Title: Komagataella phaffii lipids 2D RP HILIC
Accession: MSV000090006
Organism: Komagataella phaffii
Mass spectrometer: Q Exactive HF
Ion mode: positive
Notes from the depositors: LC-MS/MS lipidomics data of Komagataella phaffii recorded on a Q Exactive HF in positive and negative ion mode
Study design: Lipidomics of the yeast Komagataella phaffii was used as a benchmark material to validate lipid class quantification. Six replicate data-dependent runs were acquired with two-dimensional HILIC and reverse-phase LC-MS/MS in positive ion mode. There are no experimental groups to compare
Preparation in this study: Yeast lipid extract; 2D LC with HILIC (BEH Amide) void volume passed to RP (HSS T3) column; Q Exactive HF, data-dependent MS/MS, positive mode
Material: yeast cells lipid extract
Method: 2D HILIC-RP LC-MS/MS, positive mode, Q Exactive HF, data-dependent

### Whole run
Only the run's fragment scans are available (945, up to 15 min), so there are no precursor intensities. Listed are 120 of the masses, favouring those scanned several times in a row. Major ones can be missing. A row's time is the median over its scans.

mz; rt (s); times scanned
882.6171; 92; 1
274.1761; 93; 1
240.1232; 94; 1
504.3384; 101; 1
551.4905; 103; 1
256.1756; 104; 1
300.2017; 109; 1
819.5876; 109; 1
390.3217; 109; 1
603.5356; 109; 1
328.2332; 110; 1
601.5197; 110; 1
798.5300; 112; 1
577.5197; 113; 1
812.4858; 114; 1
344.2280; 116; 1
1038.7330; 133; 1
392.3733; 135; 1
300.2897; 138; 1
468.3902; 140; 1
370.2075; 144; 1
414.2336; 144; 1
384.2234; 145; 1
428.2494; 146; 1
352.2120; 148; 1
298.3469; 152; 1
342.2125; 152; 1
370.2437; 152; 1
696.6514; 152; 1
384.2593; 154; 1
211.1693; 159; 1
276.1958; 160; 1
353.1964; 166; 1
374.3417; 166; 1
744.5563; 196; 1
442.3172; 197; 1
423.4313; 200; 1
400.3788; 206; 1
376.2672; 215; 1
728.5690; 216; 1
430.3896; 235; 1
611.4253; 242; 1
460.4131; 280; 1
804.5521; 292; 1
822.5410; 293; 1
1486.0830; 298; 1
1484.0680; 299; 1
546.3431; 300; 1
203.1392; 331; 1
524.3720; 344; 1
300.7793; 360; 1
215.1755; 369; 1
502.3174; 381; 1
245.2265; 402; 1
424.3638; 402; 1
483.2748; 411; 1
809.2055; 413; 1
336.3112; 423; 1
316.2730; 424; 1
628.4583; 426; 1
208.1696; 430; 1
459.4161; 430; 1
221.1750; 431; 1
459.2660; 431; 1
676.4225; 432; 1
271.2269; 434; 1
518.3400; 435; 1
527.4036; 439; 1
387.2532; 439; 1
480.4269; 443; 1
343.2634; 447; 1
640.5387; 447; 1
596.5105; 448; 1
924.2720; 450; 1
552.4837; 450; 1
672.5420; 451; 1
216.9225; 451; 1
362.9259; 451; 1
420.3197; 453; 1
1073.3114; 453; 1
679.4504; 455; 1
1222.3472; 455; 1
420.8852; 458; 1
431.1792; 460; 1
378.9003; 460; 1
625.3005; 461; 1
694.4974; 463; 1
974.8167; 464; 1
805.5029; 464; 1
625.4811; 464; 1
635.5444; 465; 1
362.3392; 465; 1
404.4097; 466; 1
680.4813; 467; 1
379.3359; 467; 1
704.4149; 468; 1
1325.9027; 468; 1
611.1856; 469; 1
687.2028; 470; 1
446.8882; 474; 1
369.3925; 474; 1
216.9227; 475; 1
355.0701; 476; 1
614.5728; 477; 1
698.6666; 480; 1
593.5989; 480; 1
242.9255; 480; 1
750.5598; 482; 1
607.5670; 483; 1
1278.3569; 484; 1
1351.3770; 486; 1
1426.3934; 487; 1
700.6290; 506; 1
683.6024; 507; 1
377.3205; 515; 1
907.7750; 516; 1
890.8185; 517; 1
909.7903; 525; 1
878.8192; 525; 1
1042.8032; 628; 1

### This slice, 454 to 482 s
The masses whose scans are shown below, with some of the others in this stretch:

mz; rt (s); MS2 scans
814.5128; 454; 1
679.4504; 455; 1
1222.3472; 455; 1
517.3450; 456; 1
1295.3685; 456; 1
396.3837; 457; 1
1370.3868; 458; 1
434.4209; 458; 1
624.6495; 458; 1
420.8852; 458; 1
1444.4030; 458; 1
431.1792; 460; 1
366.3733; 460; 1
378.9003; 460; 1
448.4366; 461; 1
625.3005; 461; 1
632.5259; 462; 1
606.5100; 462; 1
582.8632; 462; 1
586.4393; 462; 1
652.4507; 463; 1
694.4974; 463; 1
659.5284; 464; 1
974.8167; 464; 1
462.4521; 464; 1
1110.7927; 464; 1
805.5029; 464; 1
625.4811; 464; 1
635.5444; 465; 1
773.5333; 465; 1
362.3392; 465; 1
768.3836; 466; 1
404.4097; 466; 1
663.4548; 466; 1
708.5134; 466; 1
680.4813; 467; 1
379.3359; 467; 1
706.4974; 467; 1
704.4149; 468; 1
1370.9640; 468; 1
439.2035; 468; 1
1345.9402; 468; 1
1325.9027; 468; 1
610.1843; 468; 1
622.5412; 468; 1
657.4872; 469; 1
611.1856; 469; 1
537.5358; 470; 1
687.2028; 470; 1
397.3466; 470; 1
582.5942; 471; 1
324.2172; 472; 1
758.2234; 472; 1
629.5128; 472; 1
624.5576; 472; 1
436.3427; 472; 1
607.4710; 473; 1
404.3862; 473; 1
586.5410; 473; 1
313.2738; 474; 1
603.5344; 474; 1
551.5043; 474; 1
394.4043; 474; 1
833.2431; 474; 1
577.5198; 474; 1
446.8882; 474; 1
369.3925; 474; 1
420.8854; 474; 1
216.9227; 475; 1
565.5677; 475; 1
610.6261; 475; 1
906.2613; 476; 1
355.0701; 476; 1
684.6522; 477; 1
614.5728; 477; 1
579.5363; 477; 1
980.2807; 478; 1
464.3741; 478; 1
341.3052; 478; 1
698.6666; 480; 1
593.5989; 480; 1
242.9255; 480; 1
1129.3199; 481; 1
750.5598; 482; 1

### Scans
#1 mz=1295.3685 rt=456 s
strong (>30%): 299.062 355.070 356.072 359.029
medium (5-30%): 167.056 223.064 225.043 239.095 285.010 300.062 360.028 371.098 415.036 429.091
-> Likely siloxane background ion.

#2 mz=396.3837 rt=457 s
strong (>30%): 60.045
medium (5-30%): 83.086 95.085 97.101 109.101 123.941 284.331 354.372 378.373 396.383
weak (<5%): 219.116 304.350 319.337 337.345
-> Best ion formula, uncertain: C25H50NO2+.
Peak formulas, by exact mass:
  60.045: C2H6NO+
  83.086: C6H11+
  95.085: C7H11+
  97.101: C7H13+
  109.101: C8H13+
  284.331: C19H42N+ loss of C6H8O2
  319.337: C23H43+ loss of C2H7NO2
  354.372: C23H48NO+ loss of C2H2O
  378.373: C25H48NO+ loss of H2O
  396.383: C25H50NO2+ precursor

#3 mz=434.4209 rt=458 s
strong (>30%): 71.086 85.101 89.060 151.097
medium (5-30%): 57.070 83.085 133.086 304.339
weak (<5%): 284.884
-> Ion C25H56NO4+, likely [M+NH4]+ of C25H52O4; structure open. Likely class: Organooxygen compounds.
Chance of each structure for C25H52O4 [M+NH4]+:
  2-[2-(2-nonadecoxyethoxy)ethoxy]ethanol, CCCCCCCCCCCCCCCCCCCOCCOCCOCCO 0.19
  CCCCCCCCCCOCCOCCOCCOCCCCCCCCC (in silico) 0.12
  none of these 0.69
Peak formulas, by exact mass:
  57.070: C4H9+
  71.086: C5H11+
  83.085: C6H11+
  85.101: C6H13+
  151.097: C6H15O4+

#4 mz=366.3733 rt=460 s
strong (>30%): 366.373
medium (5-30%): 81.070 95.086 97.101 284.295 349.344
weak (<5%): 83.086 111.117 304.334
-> Tentatively the lipid FA 24:1 amide (C24H47NO, [M+H]+).
Peak formulas, by exact mass:
  81.070: C6H9+
  83.086: C6H11+
  95.086: C7H11+
  97.101: C7H13+
  111.117: C8H15+
  284.295: C18H38NO+ loss of C6H10
  366.373: C24H48NO+ precursor

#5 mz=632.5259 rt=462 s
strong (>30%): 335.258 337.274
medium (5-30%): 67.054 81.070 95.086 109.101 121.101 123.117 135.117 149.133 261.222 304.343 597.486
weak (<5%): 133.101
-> diacylglycerol; DG 18:2_18:3; C39H66O5; [M+NH4]+.
Peak formulas, by exact mass:
  67.054: C5H7+
  81.070: C6H9+
  95.086: C7H11+
  109.101: C8H13+
  121.101: C9H13+
  123.117: C9H15+
  133.101: C10H13+
  135.117: C10H15+
  149.133: C11H17+
  261.222: C18H29O+
  335.258: C21H35O3+
  337.274: C21H37O3+
  597.486: C39H65O4+ loss of H2O + NH3

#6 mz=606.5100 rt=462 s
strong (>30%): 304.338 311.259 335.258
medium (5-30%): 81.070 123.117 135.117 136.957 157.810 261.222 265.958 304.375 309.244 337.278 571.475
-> The fragments point to diacylglycerol: DG 16:1_18:3, C37H64O5, [M+NH4]+.
Peak formulas, by exact mass:
  81.070: C6H9+
  123.117: C9H15+
  135.117: C10H15+
  261.222: C18H29O+
  309.244: C22H31N+•
  311.259: C19H35O3+
  335.258: C21H35O3+

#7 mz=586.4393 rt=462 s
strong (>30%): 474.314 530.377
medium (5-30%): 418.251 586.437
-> Neutral losses: C4H8 to 530.377. Ranked ion formulas (unconfirmed): C36H61NO3P+ 0.17. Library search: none.

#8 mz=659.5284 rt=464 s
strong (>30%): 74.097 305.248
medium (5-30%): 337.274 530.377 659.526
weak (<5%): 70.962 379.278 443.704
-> Small ions: 74.097 C4H12N+. Ranked ion formulas (unconfirmed): C40H72N2O3P+ 0.08. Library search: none.

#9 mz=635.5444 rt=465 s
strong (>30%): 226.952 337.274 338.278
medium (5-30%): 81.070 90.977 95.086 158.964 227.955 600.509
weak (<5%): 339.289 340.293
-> Small ions: 95.086 C7H11+, 81.070 C6H9+. No formula scored well. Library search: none.

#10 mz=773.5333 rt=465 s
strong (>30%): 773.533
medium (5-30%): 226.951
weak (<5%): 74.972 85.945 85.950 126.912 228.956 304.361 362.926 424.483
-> Best ion formula, uncertain: C47H74NaO7+. This ion alone may not settle the call.

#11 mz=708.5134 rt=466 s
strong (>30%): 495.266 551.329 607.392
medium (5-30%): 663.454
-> Neutral losses: C2H7N to 663.454. Ranked ion formulas (unconfirmed): C44H71NO4P+ 0.14. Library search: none.

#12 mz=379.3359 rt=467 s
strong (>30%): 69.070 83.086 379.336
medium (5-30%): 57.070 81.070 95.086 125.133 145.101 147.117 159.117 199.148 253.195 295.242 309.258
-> Composition C28H43+; not identified further. Likely class: Steroids and steroid derivatives.
Chance of each structure:
  Ergosterol, CC(C)C(C)C=CC(C)C1CCC2C3=CC=C4CC(O)CCC4(C)C3CCC21C as [M+H-H2O]+ 0.26
  CC(C)C(C)C=CC(C)C1CCC2C3C(O)C=C4CC(O)CCC4(C)C3CCC12C as [M+H-2H2O]+ 0.08
  CC1=C(C=CC2=CCCC3(C)C2CCC3C(C)C=CC(C)C(C)C)CC(O)CC1 as [M+H-H2O]+ 0.04
  ergosta-7,22-diene-3beta,6beta-diol, CC(C)C(C)C=CC(C)C1CCC2C3=CC(O)C4CC(O)CCC4(C)C3CCC21C as [M+H-2H2O]+ 0.03
  none of these 0.59
Peak formulas, by exact mass:
  57.070: C4H9+
  69.070: C5H9+
  81.070: C6H9+
  83.086: C6H11+
  95.086: C7H11+
  125.133: C9H17+
  145.101: C11H13+
  147.117: C11H15+
  159.117: C12H15+
  199.148: C15H19+ loss of C13H24
  253.195: C19H25+ loss of C9H18
  295.242: C22H31+ loss of C6H12
  309.258: C23H33+ loss of C5H10
  379.336: C28H43+ precursor

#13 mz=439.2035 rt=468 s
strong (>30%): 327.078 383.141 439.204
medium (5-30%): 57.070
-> Ion C26H32O4P+, likely [M+H]+ of C26H31O4P; structure open.
Chance of each structure for C26H31O4P [M+H]+:
  bis(4-tert-butylphenyl) phenyl phosphate, CC(C)(C)c1ccc(OP(=O)(Oc2ccccc2)Oc2ccc(C(C)(C)C)cc2)cc1 0.16
  bis(2-tert-butylphenyl) phenyl phosphate, CC(C)(C)c1ccccc1OP(=O)(Oc1ccccc1)Oc1ccccc1C(C)(C)C 0.15
  (2,4-ditert-butylphenyl) diphenyl phosphate, CC(C)(C)c1ccc(OP(=O)(Oc2ccccc2)Oc2ccccc2)c(C(C)(C)C)c1 0.05
  bis(3-tert-butylphenyl) phenyl phosphate, CC(C)(C)c1cccc(OP(=O)(Oc2ccccc2)Oc2cccc(C(C)(C)C)c2)c1 0.03
  none of these 0.61
Peak formulas, by exact mass:
  57.070: C4H9+
  327.078: C18H16O4P+ loss of C8H16
  383.141: C22H24O4P+ loss of C4H8
  439.204: C26H32O4P+ precursor

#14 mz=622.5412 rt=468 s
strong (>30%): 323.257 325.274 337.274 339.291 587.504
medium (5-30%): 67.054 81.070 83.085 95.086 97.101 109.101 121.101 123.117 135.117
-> DG 35:3, C38H68O5, [M+NH4]+; diacylglycerol by its class-specific fragments.
Peak formulas, by exact mass:
  67.054: C5H7+
  81.070: C6H9+
  83.085: C6H11+
  95.086: C7H11+
  97.101: C7H13+
  109.101: C8H13+
  121.101: C9H13+
  123.117: C9H15+
  135.117: C10H15+
  323.257: C20H35O3+
  325.274: C20H37O3+
  337.274: C21H37O3+
  339.291: C21H39O3+
  587.504: C38H67O4+ loss of H2O + NH3

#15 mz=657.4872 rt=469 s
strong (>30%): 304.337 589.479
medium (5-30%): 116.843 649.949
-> Best ion formula, uncertain: C39H70KO5+. This ion alone may not settle the call.

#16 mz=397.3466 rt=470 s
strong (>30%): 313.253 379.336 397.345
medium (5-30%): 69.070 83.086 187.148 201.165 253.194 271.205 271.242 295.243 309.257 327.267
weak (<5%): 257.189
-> Composition C28H45O+; not identified further. Likely class: Steroids and steroid derivatives.
Peak formulas, by exact mass:
  69.070: C5H9+
  83.086: C6H11+
  187.148: C14H19+
  201.165: C15H21+ loss of C13H24O
  253.194: C19H25+ loss of C9H20O
  271.205: C19H27O+ loss of C9H18
  271.242: C20H31+ loss of C8H14O
  295.243: C22H31+ loss of C6H14O
  309.257: C23H33+ loss of C5H12O
  313.253: C22H33O+ loss of C6H12
  327.267: C23H35O+ loss of C5H10
  379.336: C28H43+ loss of H2O
  397.345: C28H45O+ precursor

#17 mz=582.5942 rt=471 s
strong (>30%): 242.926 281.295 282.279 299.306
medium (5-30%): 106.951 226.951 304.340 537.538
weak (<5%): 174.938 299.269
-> [M+NH4]+ of C36H72N2O2; a weak lead is N-[2-(hexadecanoylamino)ethyl]octadecanamide, CCCCCCCCCCCCCCCCCC(=O)NCCNC(=O)CCCCCCCCCCCCCCC or something close to it.
Peak formulas, by exact mass:
  281.295: C18H37N2+
  282.279: C18H36NO+
  299.269: C17H35N2O2+
  299.306: C18H39N2O+
  537.538: C34H69N2O2+ loss of C2H7N

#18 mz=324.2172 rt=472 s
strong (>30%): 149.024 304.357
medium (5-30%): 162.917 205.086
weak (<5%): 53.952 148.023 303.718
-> Composition C18H30NO4+; not identified further. Likely class: Benzene and substituted derivatives.
Peak formulas, by exact mass:
  149.024: C8H5O3+

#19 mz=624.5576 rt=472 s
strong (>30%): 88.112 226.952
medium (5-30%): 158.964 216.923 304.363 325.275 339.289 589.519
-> Composition C38H74NO5+; not identified further. Likely class: Glycerolipids.
Peak formulas, by exact mass:
  325.275: C20H37O3+
  339.289: C21H39O3+
  589.519: C38H69O4+ loss of H2O + NH3

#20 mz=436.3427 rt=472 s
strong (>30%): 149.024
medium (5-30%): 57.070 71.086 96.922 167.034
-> Ion C26H46NO4+, likely [M+NH4]+ of C26H42O4; structure open.
Chance of each structure for C26H42O4 [M+NH4]+:
  Dinonyl phthalate, CCCCCCCCCOC(=O)c1ccccc1C(=O)OCCCCCCCCC 0.11
  Octyl decyl phthalate, CCCCCCCCCCOC(=O)c1ccccc1C(=O)OCCCCCCCC 0.05
  1-O-heptyl 2-O-undecyl benzene-1,2-dicarboxylate, CCCCCCCCCCCOC(=O)c1ccccc1C(=O)OCCCCCCC 0.04
  bis(2-ethylheptyl) benzene-1,2-dicarboxylate, CCCCCC(CC)COC(=O)c1ccccc1C(=O)OCC(CC)CCCCC 0.03
  none of these 0.77
Peak formulas, by exact mass:
  57.070: C4H9+
  71.086: C5H11+
  149.024: C8H5O3+
  167.034: C8H7O4+

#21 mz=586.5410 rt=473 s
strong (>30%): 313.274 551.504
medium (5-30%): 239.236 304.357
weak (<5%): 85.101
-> DG 16:0_16:0, C35H68O5, [M+NH4]+; diacylglycerol by its class-specific fragments.
Peak formulas, by exact mass:
  85.101: C6H13+
  239.236: C16H31O+
  313.274: C19H37O3+
  551.504: C35H67O4+ loss of H2O + NH3

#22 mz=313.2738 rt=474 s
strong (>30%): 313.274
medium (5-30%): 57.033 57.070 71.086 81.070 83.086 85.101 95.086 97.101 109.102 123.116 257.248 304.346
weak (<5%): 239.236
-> Composition C19H37O3+; not identified further. Likely class: Glycerolipids. Possibly formed in the source.
Peak formulas, by exact mass:
  57.033: C3H5O+
  57.070: C4H9+
  71.086: C5H11+
  81.070: C6H9+
  83.086: C6H11+
  85.101: C6H13+
  95.086: C7H11+
  97.101: C7H13+
  109.102: C8H13+
  123.116: C9H15+ loss of C10H22O3
  257.248: C16H33O2+ loss of C3H4O
  313.274: C19H37O3+ precursor

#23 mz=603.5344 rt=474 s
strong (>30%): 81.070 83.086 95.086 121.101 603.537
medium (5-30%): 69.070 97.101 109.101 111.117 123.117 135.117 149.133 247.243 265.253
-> Ion C39H71O4+, likely [M+H-H2O]+ of C39H72O5; structure open. Likely class: Glycerolipids.
Peak formulas, by exact mass:
  69.070: C5H9+
  81.070: C6H9+
  83.086: C6H11+
  95.086: C7H11+
  97.101: C7H13+
  109.101: C8H13+
  111.117: C8H15+
  121.101: C9H13+
  123.117: C9H15+
  135.117: C10H15+
  149.133: C11H17+
  247.243: C18H31+
  265.253: C18H33O+
  603.537: C39H71O4+ precursor

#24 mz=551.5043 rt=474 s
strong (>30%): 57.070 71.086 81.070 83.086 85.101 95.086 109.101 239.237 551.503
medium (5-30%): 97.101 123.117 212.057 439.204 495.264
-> Comes out with scan 21, and together they fit one molecule, C35H68O5, as [M+NH4]+ there and [M+H-H2O]+ here. The ion is then C35H67O4+.
Peak formulas, by exact mass:
  57.070: C4H9+
  71.086: C5H11+
  81.070: C6H9+
  83.086: C6H11+
  85.101: C6H13+
  95.086: C7H11+
  97.101: C7H13+
  109.101: C8H13+
  123.117: C9H15+
  239.237: C16H31O+
  551.503: C35H67O4+ precursor

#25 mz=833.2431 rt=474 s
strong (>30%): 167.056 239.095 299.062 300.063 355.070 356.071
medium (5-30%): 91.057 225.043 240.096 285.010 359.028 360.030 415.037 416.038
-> Likely siloxane background ion.

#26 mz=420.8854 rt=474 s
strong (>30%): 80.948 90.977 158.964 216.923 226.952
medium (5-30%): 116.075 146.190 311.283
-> Likely inorganic or metal-containing ion.

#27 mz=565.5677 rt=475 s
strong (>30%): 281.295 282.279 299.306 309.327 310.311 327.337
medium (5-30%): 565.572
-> Elutes with scan 17, and the two masses fit one molecule, C36H72N2O2, as [M+NH4]+ there and [M+H]+ here. The ion is then C36H73N2O2+.
Peak formulas, by exact mass:
  281.295: C18H37N2+
  282.279: C18H36NO+
  299.306: C18H39N2O+
  309.327: C20H41N2+
  310.311: C20H40NO+
  327.337: C20H43N2O+
  565.572: C36H73N2O2+ precursor

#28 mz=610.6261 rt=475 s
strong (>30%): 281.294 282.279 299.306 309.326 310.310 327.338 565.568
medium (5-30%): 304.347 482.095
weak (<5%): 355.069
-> Best ion formula, uncertain: C38H80N3O2+. This ion alone may not settle the call.
Peak formulas, by exact mass:
  281.294: C18H37N2+
  282.279: C18H36NO+
  299.306: C18H39N2O+
  309.326: C20H41N2+
  310.310: C20H40NO+
  327.338: C20H43N2O+
  565.568: C36H73N2O2+ loss of C2H7N

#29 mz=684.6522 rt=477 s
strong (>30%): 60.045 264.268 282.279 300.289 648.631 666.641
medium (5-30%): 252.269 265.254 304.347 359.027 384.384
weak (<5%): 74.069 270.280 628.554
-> Composition C42H86NO5+; not identified further. Likely class: Sphingolipids.
Peak formulas, by exact mass:
  60.045: C2H6NO+
  252.269: C17H34N+
  264.268: C18H34N+
  265.254: C18H33O+
  270.280: C17H36NO+
  282.279: C18H36NO+
  300.289: C18H38NO2+
  384.384: C24H50NO2+
  648.631: C42H82NO3+ loss of 2 H2O
  666.641: C42H84NO4+ loss of H2O

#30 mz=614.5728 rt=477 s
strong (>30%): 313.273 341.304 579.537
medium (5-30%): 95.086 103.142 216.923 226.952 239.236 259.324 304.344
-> diacylglycerol; DG 16:0_18:0; C37H72O5; [M+NH4]+.
Peak formulas, by exact mass:
  95.086: C7H11+
  313.273: C19H37O3+
  341.304: C21H41O3+
  579.537: C37H71O4+ loss of H2O + NH3

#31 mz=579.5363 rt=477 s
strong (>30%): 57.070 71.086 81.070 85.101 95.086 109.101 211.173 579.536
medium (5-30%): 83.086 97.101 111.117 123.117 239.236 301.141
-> Composition C37H71O4+; not identified further. Likely class: Glycerolipids.
Peak formulas, by exact mass:
  57.070: C4H9+
  71.086: C5H11+
  81.070: C6H9+
  83.086: C6H11+
  85.101: C6H13+
  95.086: C7H11+
  97.101: C7H13+
  109.101: C8H13+
  111.117: C8H15+
  123.117: C9H15+
  239.236: C16H31O+
  579.536: C37H71O4+ precursor

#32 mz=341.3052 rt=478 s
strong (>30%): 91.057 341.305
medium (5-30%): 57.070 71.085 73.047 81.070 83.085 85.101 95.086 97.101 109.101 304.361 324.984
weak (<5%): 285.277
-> Composition C21H41O3+; not identified further.

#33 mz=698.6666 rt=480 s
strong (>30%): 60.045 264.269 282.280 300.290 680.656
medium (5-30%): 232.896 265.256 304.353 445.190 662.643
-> Ion C43H88NO5+, likely [M+H]+ of C43H87NO5; structure open. Likely class: Sphingolipids.
Peak formulas, by exact mass:
  60.045: C2H6NO+
  264.269: C18H34N+
  282.280: C18H36NO+
  300.290: C18H38NO2+
  662.643: C43H84NO3+ loss of 2 H2O
  680.656: C43H86NO4+ loss of H2O

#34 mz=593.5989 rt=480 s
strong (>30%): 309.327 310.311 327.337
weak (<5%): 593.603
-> Composition C38H77N2O2+; not identified further. Likely class: Fatty Acyls.
Peak formulas, by exact mass:
  309.327: C20H41N2+
  310.311: C20H40NO+
  327.337: C20H43N2O+
  593.603: C38H77N2O2+ precursor

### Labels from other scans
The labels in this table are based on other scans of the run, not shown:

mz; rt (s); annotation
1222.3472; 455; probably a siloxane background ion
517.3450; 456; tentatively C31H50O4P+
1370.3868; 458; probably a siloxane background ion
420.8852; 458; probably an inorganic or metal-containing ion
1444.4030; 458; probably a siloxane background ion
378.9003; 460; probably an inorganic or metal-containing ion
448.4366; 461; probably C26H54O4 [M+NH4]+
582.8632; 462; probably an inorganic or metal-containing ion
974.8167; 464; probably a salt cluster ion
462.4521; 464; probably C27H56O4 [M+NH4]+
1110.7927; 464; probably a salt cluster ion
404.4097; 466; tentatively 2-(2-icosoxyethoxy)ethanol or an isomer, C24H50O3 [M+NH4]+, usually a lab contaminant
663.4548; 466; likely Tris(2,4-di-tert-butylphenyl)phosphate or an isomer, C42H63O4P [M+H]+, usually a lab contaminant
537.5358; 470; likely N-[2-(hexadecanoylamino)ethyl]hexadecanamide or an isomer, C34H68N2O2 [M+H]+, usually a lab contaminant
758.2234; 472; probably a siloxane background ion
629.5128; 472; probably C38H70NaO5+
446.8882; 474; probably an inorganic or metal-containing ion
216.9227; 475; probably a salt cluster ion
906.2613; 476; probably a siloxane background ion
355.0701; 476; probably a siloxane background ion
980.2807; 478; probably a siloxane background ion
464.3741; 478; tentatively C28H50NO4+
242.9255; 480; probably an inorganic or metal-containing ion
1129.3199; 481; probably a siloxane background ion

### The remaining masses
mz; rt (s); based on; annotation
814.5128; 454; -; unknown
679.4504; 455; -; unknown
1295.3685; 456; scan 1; probably a siloxane background ion
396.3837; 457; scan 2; tentatively C25H50NO2+
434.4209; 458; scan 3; probably C25H52O4 [M+NH4]+
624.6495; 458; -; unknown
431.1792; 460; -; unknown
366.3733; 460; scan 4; tentatively FA 24:1 amide, C24H47NO [M+H]+, usually a lab contaminant
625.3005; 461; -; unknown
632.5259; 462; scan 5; DG 18:2_18:3, C39H66O5 [M+NH4]+
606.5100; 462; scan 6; DG 16:1_18:3, C37H64O5 [M+NH4]+
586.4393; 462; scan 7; unknown
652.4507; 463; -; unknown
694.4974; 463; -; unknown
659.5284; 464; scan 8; unknown
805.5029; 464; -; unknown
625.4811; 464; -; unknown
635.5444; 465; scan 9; unknown
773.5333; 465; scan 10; tentatively C47H74NaO7+
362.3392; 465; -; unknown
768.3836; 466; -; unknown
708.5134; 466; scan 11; unknown
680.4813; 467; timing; probably [M+NH4]+ of the molecule that gives 663.4548 (likely Tris(2,4-di-tert-butylphenyl)phosphate or an isomer), usually a lab contaminant
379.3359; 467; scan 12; C28H43+
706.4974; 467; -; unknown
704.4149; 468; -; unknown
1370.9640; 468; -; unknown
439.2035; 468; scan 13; probably C26H31O4P [M+H]+
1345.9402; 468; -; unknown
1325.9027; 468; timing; probably [2M+H]+ of the molecule that gives 663.4548 (likely Tris(2,4-di-tert-butylphenyl)phosphate or an isomer), usually a lab contaminant
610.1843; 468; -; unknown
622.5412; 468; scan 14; DG 35:3, C38H68O5 [M+NH4]+
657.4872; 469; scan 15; tentatively C39H70KO5+
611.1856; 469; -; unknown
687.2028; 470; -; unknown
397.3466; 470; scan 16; C28H45O+
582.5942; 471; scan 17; tentatively N-[2-(hexadecanoylamino)ethyl]octadecanamide or an isomer, C36H72N2O2 [M+NH4]+, usually a lab contaminant
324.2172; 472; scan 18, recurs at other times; C18H30NO4+ (perhaps background, or a peak's tail)
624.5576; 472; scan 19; C38H74NO5+
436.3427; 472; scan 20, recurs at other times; probably C26H42O4 [M+NH4]+ (perhaps background, or a peak's tail)
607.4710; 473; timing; probably [M+K]+ of the molecule that gives 586.5410 (DG 16:0_16:0)
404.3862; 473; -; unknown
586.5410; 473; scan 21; DG 16:0_16:0, C35H68O5 [M+NH4]+
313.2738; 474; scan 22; C19H37O3+
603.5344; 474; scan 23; probably C39H72O5 [M+H-H2O]+
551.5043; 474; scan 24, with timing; probably [M+H-H2O]+ of the molecule that gives 586.5410 (DG 16:0_16:0)
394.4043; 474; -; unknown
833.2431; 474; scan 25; probably a siloxane background ion
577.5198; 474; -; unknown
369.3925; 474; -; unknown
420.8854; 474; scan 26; probably an inorganic or metal-containing ion
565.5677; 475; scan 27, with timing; probably [M+H]+ of the molecule that gives 582.5942 (tentatively N-[2-(hexadecanoylamino)ethyl]octadecanamide or an isomer), usually a lab contaminant
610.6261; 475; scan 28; tentatively C38H80N3O2+
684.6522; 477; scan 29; C42H86NO5+
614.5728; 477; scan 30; DG 16:0_18:0, C37H72O5 [M+NH4]+
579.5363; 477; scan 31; C37H71O4+
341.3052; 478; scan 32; probably C21H41O3+
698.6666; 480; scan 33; probably C43H87NO5 [M+H]+
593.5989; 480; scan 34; C38H77N2O2+
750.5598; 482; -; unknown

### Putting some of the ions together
- At 466 s, 3 masses probably come from one molecule, likely Tris(2,4-di-tert-butylphenyl)phosphate or an isomer (C42H63O4P), usually a lab contaminant: 663.4548 [M+H]+, 680.4813 [M+NH4]+ and 1325.9027 [2M+H]+.
- At 471 s, 2 masses probably come from one molecule, tentatively N-[2-(hexadecanoylamino)ethyl]octadecanamide or an isomer (C36H72N2O2), usually a lab contaminant: 582.5942 [M+NH4]+ and 565.5677 [M+H]+.
- At 473 s, 3 masses probably come from one molecule, DG 16:0_16:0 (C35H68O5): 586.5410 [M+NH4]+, 607.4710 [M+K]+ and 551.5043 [M+H-H2O]+.